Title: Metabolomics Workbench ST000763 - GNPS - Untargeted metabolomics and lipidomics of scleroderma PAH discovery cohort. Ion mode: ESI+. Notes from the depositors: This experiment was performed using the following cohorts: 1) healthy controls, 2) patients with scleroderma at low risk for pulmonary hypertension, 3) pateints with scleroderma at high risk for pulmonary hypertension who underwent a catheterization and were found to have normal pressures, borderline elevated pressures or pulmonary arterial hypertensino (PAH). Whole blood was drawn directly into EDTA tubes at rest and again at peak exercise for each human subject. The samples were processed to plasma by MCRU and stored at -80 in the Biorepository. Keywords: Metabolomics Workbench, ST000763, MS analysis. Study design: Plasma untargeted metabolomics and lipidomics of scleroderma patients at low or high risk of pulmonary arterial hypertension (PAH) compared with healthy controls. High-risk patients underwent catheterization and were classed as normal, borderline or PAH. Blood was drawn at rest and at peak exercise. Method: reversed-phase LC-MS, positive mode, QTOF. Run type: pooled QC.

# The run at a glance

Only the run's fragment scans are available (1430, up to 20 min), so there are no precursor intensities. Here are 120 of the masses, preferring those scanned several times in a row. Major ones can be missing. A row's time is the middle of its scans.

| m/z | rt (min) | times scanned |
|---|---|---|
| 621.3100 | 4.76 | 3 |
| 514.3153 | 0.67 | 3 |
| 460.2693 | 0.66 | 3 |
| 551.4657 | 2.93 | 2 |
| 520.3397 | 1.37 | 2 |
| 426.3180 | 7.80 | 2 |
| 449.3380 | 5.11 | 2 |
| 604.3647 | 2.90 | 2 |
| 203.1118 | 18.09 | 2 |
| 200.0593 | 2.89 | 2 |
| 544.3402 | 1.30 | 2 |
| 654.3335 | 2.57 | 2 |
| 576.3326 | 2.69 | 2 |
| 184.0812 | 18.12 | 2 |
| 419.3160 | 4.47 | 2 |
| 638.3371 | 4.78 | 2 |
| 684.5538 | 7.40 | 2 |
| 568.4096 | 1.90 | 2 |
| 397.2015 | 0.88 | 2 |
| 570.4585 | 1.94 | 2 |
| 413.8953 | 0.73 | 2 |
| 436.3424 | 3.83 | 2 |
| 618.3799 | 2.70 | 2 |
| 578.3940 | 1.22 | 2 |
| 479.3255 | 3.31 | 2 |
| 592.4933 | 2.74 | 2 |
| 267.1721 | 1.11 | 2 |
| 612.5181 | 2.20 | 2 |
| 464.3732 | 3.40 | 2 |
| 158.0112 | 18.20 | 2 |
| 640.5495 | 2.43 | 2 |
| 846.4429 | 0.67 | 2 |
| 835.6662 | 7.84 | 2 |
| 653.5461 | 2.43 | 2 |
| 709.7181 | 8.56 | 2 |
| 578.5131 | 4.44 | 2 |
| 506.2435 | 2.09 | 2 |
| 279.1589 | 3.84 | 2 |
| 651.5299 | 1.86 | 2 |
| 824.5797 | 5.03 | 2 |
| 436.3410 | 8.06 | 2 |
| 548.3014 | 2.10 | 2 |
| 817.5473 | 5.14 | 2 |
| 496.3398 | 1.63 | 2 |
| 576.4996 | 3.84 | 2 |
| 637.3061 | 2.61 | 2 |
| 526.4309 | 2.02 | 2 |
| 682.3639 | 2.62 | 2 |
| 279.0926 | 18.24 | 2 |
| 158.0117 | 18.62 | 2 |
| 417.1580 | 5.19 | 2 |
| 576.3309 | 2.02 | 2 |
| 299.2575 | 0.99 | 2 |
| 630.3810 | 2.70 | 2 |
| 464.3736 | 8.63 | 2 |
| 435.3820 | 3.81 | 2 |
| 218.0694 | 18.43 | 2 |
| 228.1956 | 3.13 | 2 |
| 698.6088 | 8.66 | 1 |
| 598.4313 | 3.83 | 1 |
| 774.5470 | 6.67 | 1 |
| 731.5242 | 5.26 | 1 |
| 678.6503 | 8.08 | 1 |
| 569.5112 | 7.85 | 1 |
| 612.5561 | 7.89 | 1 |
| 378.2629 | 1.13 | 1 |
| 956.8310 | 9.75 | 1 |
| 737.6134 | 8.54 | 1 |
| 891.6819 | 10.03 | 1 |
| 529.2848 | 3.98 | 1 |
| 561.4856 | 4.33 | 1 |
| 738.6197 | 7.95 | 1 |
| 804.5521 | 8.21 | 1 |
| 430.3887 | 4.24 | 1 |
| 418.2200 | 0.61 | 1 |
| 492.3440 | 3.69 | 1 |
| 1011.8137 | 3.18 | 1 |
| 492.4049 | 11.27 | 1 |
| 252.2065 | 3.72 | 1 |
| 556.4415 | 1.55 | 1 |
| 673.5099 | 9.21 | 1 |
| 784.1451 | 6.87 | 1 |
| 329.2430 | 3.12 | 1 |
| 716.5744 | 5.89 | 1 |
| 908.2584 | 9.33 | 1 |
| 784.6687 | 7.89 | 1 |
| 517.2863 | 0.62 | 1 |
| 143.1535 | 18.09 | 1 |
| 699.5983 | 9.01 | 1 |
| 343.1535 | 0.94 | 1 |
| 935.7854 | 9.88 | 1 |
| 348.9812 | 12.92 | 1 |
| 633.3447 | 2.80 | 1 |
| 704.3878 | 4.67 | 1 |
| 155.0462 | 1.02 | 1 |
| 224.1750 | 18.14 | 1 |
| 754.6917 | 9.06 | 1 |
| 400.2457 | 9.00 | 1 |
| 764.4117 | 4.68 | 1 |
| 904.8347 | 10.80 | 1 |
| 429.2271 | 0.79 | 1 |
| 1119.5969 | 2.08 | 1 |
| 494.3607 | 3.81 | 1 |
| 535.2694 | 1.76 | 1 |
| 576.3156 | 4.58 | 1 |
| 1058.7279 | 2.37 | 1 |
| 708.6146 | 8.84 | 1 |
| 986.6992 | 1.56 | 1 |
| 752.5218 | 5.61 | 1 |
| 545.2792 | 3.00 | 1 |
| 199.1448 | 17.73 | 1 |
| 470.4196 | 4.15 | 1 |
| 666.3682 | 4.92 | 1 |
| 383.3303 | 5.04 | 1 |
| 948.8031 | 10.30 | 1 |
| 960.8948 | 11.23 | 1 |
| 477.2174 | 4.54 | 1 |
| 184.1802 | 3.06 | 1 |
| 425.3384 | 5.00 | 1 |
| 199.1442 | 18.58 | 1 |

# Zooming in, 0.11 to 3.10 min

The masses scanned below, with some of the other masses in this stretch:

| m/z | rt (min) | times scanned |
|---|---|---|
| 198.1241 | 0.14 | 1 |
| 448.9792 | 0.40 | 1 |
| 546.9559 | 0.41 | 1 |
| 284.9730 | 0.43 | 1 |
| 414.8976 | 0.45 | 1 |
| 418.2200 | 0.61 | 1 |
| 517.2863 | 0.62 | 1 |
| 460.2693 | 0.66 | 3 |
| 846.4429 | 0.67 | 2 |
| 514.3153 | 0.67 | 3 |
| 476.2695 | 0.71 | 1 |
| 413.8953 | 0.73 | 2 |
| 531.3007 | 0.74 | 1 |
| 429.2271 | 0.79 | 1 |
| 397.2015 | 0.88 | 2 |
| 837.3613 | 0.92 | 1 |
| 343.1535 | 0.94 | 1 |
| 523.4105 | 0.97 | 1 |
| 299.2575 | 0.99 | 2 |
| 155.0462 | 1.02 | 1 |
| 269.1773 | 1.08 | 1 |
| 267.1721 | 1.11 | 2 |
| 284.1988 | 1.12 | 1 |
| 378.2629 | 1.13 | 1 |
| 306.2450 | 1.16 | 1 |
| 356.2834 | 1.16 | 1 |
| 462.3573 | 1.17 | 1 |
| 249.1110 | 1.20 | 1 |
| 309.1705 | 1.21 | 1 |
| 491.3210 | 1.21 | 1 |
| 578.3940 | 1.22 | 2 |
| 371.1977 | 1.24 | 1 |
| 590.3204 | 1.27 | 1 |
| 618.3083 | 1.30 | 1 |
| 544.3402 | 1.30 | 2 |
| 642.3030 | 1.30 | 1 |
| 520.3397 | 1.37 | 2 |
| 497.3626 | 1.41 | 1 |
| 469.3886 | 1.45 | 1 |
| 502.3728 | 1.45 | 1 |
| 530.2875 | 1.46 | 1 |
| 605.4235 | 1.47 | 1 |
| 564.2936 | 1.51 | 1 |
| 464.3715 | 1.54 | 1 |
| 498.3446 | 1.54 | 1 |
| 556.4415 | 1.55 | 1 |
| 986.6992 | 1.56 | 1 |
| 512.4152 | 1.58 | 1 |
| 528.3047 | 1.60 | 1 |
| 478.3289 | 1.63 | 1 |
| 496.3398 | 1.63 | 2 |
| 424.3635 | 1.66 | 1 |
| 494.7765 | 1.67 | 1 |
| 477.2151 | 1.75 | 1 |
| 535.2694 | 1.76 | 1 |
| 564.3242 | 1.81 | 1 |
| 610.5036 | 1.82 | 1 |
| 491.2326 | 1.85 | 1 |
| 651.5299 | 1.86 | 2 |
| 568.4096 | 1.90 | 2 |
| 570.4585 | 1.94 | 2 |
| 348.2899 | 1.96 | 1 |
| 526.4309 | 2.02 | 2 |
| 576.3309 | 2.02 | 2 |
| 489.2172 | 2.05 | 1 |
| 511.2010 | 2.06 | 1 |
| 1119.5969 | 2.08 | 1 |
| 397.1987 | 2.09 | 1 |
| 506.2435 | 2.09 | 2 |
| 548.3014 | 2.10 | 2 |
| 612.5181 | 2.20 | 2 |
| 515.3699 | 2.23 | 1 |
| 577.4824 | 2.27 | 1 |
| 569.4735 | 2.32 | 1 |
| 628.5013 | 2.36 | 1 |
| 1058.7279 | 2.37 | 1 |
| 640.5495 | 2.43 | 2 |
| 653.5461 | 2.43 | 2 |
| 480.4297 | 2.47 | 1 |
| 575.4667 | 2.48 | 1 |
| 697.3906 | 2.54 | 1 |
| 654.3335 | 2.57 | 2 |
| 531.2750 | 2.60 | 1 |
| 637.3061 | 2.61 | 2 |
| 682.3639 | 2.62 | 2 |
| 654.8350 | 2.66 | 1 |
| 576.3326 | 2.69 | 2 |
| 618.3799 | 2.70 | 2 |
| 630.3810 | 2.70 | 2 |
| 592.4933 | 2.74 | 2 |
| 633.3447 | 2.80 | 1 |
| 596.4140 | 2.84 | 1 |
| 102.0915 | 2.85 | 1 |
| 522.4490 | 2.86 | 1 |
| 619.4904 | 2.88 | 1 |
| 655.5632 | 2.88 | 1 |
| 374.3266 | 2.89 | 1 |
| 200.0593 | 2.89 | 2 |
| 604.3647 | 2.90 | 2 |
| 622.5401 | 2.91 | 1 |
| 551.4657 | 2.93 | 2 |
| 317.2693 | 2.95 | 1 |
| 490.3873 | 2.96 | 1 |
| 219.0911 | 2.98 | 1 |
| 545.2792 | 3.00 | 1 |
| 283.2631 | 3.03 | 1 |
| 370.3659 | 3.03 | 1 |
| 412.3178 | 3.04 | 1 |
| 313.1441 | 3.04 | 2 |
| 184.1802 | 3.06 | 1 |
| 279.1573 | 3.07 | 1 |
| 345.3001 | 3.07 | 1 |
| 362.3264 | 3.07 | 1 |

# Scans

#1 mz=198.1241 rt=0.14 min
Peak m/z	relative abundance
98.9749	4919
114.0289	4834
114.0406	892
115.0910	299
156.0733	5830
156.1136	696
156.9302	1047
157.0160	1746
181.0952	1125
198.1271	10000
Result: Neutral losses: C2H2O to 156.1136. Small ions: 156.1136 C7H14N3O+. No formula scored well. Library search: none.

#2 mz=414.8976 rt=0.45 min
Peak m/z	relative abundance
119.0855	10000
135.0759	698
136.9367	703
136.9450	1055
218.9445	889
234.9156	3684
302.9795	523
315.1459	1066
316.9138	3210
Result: Reads as inorganic or metal-containing ion. A better scan would help confirm this.

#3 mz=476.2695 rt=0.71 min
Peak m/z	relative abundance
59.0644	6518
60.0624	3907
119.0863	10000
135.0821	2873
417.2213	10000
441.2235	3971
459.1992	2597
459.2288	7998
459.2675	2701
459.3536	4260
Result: Small ions: 119.0863 C9H11+. No formula scored well. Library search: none.

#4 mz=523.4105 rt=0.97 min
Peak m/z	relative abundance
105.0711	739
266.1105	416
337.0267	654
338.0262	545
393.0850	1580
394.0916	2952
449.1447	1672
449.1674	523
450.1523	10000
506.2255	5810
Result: Ion formula probably C30H55N2O5+. This ion alone may not settle the call.

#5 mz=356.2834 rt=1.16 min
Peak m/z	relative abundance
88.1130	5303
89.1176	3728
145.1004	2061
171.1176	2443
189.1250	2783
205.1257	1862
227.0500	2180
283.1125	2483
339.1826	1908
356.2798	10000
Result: Small ions: 88.1130 C5H14N+. No formula scored well. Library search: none.

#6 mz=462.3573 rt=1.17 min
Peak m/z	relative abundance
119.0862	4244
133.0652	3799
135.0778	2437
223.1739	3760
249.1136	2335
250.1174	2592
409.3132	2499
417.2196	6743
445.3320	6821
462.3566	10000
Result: The ion is C28H48NO4+. A better scan would help confirm this.

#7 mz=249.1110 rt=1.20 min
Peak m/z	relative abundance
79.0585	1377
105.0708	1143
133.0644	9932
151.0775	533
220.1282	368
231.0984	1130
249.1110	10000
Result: Formula candidates: C14H17O4+, score 0.76. The first would be C14H16O4 as [M+H]+. Assuming C14H17O4+: peaks explained: 133.0644 C9H9O+, 105.0708 C8H9+. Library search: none.

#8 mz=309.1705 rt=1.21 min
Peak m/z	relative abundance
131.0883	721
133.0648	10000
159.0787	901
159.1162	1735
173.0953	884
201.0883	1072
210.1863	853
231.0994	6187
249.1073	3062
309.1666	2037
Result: Ion formula probably C17H25O5+. A better scan would help confirm this.

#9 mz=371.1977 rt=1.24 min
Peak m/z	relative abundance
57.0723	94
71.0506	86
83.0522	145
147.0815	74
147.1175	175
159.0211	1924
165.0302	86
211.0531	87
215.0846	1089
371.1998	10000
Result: Reads as metal adduct ion.

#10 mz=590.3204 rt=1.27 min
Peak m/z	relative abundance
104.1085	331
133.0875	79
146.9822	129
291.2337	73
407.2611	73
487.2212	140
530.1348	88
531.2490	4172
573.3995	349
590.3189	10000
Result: Neutral losses: C3H9N to 531.2490. Formula candidates: C30H50NNaO7P+, score 0.34. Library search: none.

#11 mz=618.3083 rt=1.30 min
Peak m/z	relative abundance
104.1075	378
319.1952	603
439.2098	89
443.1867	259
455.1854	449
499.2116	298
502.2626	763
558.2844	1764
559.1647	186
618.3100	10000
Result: Small ions: 104.1075 C5H14NO+. Formula candidates: C36H44NO8+, score 0.11. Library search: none.

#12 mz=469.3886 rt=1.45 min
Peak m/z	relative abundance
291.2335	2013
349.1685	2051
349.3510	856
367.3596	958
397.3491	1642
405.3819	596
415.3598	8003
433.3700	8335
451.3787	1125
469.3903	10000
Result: C28H53O5+; most likely C28H52O5 as [M+H]+. No structure assigned.
Peak formulas, by exact mass:
- 367.3596 = C24H47O2+
- 397.3491 = C28H45O+
- 415.3598 = C28H47O2+ loss of 3 H2O
- 433.3700 = C28H49O3+ loss of 2 H2O
- 451.3787 = C28H51O4+ loss of H2O
- 469.3903 = C28H53O5+ precursor

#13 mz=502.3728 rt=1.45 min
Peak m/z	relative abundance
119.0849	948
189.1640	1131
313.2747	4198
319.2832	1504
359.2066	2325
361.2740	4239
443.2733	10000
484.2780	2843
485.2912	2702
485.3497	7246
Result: Ion formula probably C27H52NO7+.

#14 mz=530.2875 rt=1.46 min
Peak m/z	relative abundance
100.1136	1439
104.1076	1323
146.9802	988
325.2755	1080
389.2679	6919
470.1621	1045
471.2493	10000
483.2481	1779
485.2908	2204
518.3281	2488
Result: Ion formula probably C26H45NO8P+. A better scan would help confirm this.

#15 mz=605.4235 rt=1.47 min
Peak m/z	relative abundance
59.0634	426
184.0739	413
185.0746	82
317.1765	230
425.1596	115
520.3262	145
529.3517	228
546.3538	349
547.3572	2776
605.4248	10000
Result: The ion is C30H62NaO10+. This ion alone may not settle the call.

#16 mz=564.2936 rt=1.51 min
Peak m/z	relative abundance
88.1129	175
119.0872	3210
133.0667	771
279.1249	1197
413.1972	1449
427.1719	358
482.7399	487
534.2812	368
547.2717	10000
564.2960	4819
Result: Ion formula probably C33H42NO7+.
Peak formulas, by exact mass:
- 279.1249 = C15H19O5+
- 413.1972 = C24H29O6+
- 547.2717 = C33H39O7+ loss of NH3
- 564.2960 = C33H42NO7+ precursor

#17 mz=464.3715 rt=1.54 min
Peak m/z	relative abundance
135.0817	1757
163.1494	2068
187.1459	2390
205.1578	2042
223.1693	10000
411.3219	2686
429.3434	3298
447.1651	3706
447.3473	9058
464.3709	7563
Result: Neutral losses: NH3 to 447.3473. Small ions: 163.1494 C12H19+, 135.0817 C9H11O+. No formula scored well. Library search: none.

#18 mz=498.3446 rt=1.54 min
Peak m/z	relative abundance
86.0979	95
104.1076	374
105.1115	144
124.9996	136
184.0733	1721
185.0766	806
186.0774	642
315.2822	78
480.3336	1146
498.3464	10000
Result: Neutral losses: H2O to 480.3336. Small ions: 104.1076 C5H14NO+. No formula scored well. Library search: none.

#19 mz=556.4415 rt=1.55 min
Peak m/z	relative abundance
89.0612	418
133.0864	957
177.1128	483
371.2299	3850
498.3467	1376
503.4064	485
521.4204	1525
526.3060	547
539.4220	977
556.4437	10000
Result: Tentatively Octaethylene glycol monododecyl ether, CCCCCCCCCCCCOCCOCCOCCOCCOCCOCCOCCOCCO or a related isomer (C28H58O9, [M+NH4]+).

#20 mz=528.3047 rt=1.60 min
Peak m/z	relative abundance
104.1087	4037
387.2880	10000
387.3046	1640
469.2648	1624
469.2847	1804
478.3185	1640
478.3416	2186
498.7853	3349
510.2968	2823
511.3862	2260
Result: Neutral losses: H2O to 510.2968, C2H8NO4P to 387.2880. No formula scored well. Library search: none.

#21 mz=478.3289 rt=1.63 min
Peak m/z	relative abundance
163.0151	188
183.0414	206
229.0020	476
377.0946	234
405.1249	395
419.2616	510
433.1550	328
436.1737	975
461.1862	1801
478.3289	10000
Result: Ion formula probably C24H49NO6P+. The call may need more than this one scan.

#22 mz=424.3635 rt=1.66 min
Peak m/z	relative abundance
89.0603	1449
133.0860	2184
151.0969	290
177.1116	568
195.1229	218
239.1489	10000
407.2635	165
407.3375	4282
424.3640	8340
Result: Likely Laureth-5, CCCCCCCCCCCCOCCOCCOCCOCCOCCO or a close isomer (C22H46O6, [M+NH4]+). Likely class: Organooxygen compounds.
Peak formulas, by exact mass:
- 239.1489 = C10H23O6+
- 407.3375 = C22H47O6+ loss of NH3
- 424.3640 = C22H50NO6+ precursor

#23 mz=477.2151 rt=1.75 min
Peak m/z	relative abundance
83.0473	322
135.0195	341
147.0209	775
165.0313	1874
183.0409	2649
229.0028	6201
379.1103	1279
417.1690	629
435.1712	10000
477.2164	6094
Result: Ion formula probably C22H39O7P2+. Likely class: Benzene and substituted derivatives.
Peak formulas, by exact mass:
- 147.0209 = C5H8O3P+
- 165.0313 = C5H10O4P+
- 229.0028 = C5H11O6P2+
- 379.1103 = C15H25O7P2+ loss of C7H14
- 435.1712 = C19H33O7P2+ loss of C3H6
- 477.2164 = C22H39O7P2+ precursor

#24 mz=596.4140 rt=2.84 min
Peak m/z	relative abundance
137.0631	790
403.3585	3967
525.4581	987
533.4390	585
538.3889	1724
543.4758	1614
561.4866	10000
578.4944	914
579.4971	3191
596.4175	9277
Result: Ion formula probably C33H58NO8+.

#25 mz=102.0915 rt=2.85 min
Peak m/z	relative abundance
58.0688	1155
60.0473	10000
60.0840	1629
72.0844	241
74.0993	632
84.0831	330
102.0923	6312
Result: Ion formula probably C5H12NO+.

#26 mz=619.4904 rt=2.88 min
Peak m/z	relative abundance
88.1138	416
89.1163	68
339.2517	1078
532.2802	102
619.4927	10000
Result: Ion formula probably C36H68NaO6+. A better scan would help confirm this.
Peak formulas, by exact mass:
- 339.2517 = C18H36NaO4+
- 619.4927 = C36H68NaO6+ precursor

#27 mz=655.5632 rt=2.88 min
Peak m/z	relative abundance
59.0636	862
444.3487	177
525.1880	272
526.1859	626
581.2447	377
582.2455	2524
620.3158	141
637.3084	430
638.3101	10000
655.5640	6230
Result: Ion formula probably C38H75N2O6+. This ion alone may not settle the call. Much of the strong signal is not assigned to this ion.

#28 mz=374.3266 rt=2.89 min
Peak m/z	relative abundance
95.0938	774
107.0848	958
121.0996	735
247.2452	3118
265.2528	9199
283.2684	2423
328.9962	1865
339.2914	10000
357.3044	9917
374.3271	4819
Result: A weak lead: MG 18:1, C21H40O4, [M+NH4]+. This ion alone may not settle the call.
Peak formulas, by exact mass:
- 265.2528 = C18H33O+
- 339.2914 = C21H39O3+ loss of H2O + NH3
- 374.3271 = C21H44NO4+ precursor

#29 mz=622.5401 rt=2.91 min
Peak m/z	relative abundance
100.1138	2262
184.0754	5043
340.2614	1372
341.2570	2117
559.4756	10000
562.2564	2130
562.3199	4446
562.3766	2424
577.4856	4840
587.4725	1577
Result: Neutral losses: C2H7N to 577.4856. Formula candidates: C38H72NO5+, score 0.28. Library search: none.

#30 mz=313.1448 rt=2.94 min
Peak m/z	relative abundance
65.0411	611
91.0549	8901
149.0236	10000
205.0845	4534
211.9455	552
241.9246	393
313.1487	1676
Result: Likely Benzyl butyl phthalate, CCCCOC(=O)c1ccccc1C(=O)OCc1ccccc1 or a close isomer (C19H20O4, [M+H]+). Likely class: Benzene and substituted derivatives.
Peak formulas, by exact mass:
- 91.0549 = C7H7+
- 149.0236 = C8H5O3+
Candidates for C19H20O4 [M+H]+, with the chance of each:
- Benzyl butyl phthalate, CCCCOC(=O)c1ccccc1C(=O)OCc1ccccc1: 0.45
- not listed: 0.55

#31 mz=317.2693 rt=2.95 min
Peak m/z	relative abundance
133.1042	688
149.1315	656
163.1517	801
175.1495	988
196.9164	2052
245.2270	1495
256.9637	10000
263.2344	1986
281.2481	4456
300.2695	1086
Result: C18H37O4+; most likely C18H36O4 as [M+H]+. No structure assigned. Much of the strong signal is not assigned to this ion.

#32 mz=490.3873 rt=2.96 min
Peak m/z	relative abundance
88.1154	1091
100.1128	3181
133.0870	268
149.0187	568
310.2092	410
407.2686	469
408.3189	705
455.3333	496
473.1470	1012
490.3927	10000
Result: Ion formula probably C30H52NO4+. A better scan would help confirm this.

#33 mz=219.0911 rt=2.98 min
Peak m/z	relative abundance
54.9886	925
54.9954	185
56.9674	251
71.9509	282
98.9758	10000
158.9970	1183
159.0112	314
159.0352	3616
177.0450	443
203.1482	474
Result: Reads as metal adduct ion.

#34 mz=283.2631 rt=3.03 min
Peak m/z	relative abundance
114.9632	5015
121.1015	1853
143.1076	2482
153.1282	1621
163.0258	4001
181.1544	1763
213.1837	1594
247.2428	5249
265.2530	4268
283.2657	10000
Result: The ion is C18H35O2+.

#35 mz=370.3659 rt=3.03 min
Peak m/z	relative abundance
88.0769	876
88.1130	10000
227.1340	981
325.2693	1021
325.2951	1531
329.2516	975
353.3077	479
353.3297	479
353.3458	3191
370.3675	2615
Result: Ion formula probably C23H48NO2+. A better scan would help confirm this.
Peak formulas, by exact mass:
- 88.0769 = C4H10NO+
- 88.1130 = C5H14N+
- 370.3675 = C23H48NO2+ precursor

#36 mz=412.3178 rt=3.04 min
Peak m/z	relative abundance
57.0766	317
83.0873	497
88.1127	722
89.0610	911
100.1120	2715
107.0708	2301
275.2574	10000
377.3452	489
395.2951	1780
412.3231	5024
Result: Formula candidates: C22H42N3O4+, score 0.88. The first would be C22H41N3O4 as [M+H]+. Assuming C22H42N3O4+: fragments: 107.0708 C4H11O3+, 100.1120 C6H14N+, 88.1127 C5H14N+. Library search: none.

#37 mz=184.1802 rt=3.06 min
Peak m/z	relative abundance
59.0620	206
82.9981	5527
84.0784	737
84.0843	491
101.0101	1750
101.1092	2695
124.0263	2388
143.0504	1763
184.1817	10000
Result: Ion formula probably C10H22N3+. A better scan would help confirm this.

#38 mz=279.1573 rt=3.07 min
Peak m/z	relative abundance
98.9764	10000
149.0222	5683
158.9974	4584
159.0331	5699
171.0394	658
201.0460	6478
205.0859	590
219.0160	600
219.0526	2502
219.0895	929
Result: Reads as calcium adduct ion (CaC10H27N2O4+).

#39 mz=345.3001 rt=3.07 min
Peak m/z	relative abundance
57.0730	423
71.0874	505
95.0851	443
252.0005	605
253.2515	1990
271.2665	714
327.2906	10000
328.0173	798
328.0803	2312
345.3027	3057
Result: A weak lead: MG 17:0, C20H40O4, [M+H]+. A better scan would help confirm this.
Peak formulas, by exact mass:
- 95.0851 = C7H11+
- 327.2906 = C20H39O3+ loss of H2O
- 345.3027 = C20H41O4+ precursor

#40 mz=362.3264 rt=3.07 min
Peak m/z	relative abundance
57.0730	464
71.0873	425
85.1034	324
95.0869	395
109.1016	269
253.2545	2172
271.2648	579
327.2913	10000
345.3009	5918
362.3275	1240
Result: Comes out with scan 39, and the two masses fit one molecule, C20H40O4, as [M+H]+ there and [M+NH4]+ here. Probably MG 17:0, C20H40O4, as [M+NH4]+.
Peak formulas, by exact mass:
- 253.2545 = C17H33O+
- 271.2648 = C17H35O2+ loss of C3H9NO2
- 327.2913 = C20H39O3+ loss of H2O + NH3
- 345.3009 = C20H41O4+ loss of NH3
- 362.3275 = C20H44NO4+ precursor

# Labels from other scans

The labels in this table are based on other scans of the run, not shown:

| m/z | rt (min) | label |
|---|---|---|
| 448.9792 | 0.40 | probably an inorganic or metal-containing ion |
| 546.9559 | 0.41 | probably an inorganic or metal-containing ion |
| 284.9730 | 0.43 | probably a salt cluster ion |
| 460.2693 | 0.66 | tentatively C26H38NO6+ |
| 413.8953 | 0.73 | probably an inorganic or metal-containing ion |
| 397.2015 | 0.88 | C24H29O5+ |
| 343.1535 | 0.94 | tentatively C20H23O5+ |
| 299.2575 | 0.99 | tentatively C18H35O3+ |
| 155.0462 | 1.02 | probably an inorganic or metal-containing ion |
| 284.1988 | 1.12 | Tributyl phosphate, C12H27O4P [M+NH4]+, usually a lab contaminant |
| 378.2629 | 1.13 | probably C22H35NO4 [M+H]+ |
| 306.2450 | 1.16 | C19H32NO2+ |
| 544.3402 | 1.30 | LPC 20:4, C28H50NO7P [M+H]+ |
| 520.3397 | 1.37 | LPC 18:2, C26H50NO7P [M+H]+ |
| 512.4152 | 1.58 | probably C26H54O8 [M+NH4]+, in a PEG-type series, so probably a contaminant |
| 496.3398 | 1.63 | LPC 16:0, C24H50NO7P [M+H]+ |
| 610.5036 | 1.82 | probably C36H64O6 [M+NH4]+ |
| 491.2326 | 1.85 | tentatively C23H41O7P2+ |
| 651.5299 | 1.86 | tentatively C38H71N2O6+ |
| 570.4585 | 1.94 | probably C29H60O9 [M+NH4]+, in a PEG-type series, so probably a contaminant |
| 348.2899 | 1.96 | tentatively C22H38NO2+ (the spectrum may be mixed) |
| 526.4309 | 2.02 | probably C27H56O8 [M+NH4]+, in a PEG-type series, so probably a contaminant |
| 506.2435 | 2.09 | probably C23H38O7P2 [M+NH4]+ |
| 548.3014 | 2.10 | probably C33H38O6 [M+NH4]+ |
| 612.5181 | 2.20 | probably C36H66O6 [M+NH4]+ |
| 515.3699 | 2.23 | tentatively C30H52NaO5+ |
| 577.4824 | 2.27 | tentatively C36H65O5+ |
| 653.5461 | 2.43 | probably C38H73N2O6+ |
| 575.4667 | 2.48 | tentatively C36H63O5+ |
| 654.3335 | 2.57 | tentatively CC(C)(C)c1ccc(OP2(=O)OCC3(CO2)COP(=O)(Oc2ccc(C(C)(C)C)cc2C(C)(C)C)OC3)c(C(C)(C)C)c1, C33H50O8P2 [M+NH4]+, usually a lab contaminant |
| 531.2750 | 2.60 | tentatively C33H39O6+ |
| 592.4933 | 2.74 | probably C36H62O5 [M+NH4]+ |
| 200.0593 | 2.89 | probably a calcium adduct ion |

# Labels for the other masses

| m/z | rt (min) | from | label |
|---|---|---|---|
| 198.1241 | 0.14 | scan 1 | not assigned |
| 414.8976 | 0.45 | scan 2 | probably an inorganic or metal-containing ion |
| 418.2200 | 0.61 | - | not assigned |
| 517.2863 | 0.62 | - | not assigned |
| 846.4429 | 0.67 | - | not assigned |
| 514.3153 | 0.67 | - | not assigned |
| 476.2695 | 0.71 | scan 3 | not assigned |
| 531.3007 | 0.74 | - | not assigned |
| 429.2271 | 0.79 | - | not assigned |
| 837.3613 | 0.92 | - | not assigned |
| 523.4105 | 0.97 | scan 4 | tentatively C30H55N2O5+ |
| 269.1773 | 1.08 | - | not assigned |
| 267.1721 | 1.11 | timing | probably [M+H]+ of the molecule that gives 284.1988 (Tributyl phosphate), usually a lab contaminant |
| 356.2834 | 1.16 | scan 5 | not assigned |
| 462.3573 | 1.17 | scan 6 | probably C28H48NO4+ |
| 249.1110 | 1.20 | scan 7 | not assigned |
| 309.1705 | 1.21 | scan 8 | tentatively C17H25O5+ |
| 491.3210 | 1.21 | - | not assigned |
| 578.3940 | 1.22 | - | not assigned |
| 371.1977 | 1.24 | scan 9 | probably a metal adduct ion |
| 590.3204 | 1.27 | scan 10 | not assigned |
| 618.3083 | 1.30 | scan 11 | not assigned |
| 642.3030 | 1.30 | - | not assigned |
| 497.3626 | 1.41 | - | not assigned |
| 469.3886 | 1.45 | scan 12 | probably C28H52O5 [M+H]+ |
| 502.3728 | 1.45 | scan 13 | tentatively C27H52NO7+ |
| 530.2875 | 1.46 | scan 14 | tentatively C26H45NO8P+ |
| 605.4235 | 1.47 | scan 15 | probably C30H62NaO10+ |
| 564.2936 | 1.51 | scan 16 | tentatively C33H42NO7+ |
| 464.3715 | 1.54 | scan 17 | not assigned |
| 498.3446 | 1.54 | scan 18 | not assigned |
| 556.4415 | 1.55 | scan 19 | tentatively Octaethylene glycol monododecyl ether or an isomer, C28H58O9 [M+NH4]+, usually a lab contaminant |
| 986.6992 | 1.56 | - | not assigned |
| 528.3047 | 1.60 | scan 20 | not assigned |
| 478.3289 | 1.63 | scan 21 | tentatively C24H49NO6P+ |
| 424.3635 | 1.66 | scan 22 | likely Laureth-5 or an isomer, C22H46O6 [M+NH4]+, usually a lab contaminant |
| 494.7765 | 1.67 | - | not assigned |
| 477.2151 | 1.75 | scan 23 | tentatively C22H39O7P2+ |
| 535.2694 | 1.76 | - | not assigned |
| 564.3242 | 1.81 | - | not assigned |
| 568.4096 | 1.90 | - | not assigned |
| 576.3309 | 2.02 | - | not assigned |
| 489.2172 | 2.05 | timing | probably [M+H]+ of the molecule that gives 506.2435 (C23H38O7P2) |
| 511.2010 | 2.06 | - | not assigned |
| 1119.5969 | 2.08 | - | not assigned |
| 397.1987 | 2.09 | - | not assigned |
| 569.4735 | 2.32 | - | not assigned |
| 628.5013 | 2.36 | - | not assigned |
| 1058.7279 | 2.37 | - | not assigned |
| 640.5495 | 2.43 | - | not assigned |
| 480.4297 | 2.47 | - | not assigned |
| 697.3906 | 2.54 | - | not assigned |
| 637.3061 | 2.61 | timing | probably [M+H]+ of the molecule that gives 654.3335 (C33H50O8P2), usually a lab contaminant |
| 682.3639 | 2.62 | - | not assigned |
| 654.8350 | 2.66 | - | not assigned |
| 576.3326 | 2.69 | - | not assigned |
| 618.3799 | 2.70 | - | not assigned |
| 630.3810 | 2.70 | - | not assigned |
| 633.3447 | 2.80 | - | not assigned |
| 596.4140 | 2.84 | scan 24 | tentatively C33H58NO8+ |
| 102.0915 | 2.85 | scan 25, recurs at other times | tentatively C5H12NO+ (perhaps background, or a peak's tail) |
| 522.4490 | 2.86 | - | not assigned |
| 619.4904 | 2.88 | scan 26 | tentatively C36H68NaO6+ |
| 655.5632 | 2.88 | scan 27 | tentatively C38H75N2O6+ (the spectrum may be mixed) |
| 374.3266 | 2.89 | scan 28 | tentatively MG 18:1, C21H40O4 [M+NH4]+ |
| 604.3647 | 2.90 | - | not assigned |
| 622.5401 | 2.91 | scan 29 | not assigned |
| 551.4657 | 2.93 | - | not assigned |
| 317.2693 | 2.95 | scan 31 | probably C18H36O4 [M+H]+ (the spectrum may be mixed) |
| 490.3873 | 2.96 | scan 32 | tentatively C30H52NO4+ |
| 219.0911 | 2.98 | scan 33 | probably a metal adduct ion |
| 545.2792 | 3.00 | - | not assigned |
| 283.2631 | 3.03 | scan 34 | probably C18H35O2+ |
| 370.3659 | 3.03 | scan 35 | tentatively C23H48NO2+ |
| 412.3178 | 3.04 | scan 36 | not assigned |
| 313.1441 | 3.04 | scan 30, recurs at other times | likely Benzyl butyl phthalate or an isomer, C19H20O4 [M+H]+, usually a lab contaminant (perhaps background, or a peak's tail) |
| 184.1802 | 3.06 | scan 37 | tentatively C10H22N3+ |
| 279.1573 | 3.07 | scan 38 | probably a calcium adduct ion |
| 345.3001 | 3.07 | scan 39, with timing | probably [M+H]+ of the molecule that gives 362.3264 (likely MG 17:0) |
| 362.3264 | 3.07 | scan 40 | likely MG 17:0, C20H40O4 [M+NH4]+ |

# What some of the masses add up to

- At 1.12 min, 2 masses probably come from one molecule, Tributyl phosphate (C12H27O4P), usually a lab contaminant: 284.1988 [M+NH4]+ and 267.1721 [M+H]+.
- At 2.09 min, 2 masses probably come from one molecule, C23H38O7P2: 506.2435 [M+NH4]+ and 489.2172 [M+H]+.
- At 2.57 min, 2 masses probably come from one molecule, tentatively CC(C)(C)c1ccc(OP2(=O)OCC3(CO2)COP(=O)(Oc2ccc(C(C)(C)C)cc2C(C)(C)C)OC3)c(C(C)(C)C)c1 (C33H50O8P2), usually a lab contaminant: 654.3335 [M+NH4]+ and 637.3061 [M+H]+.
- At 3.07 min, 2 masses probably come from one molecule, likely MG 17:0 (C20H40O4): 362.3264 [M+NH4]+ and 345.3001 [M+H]+.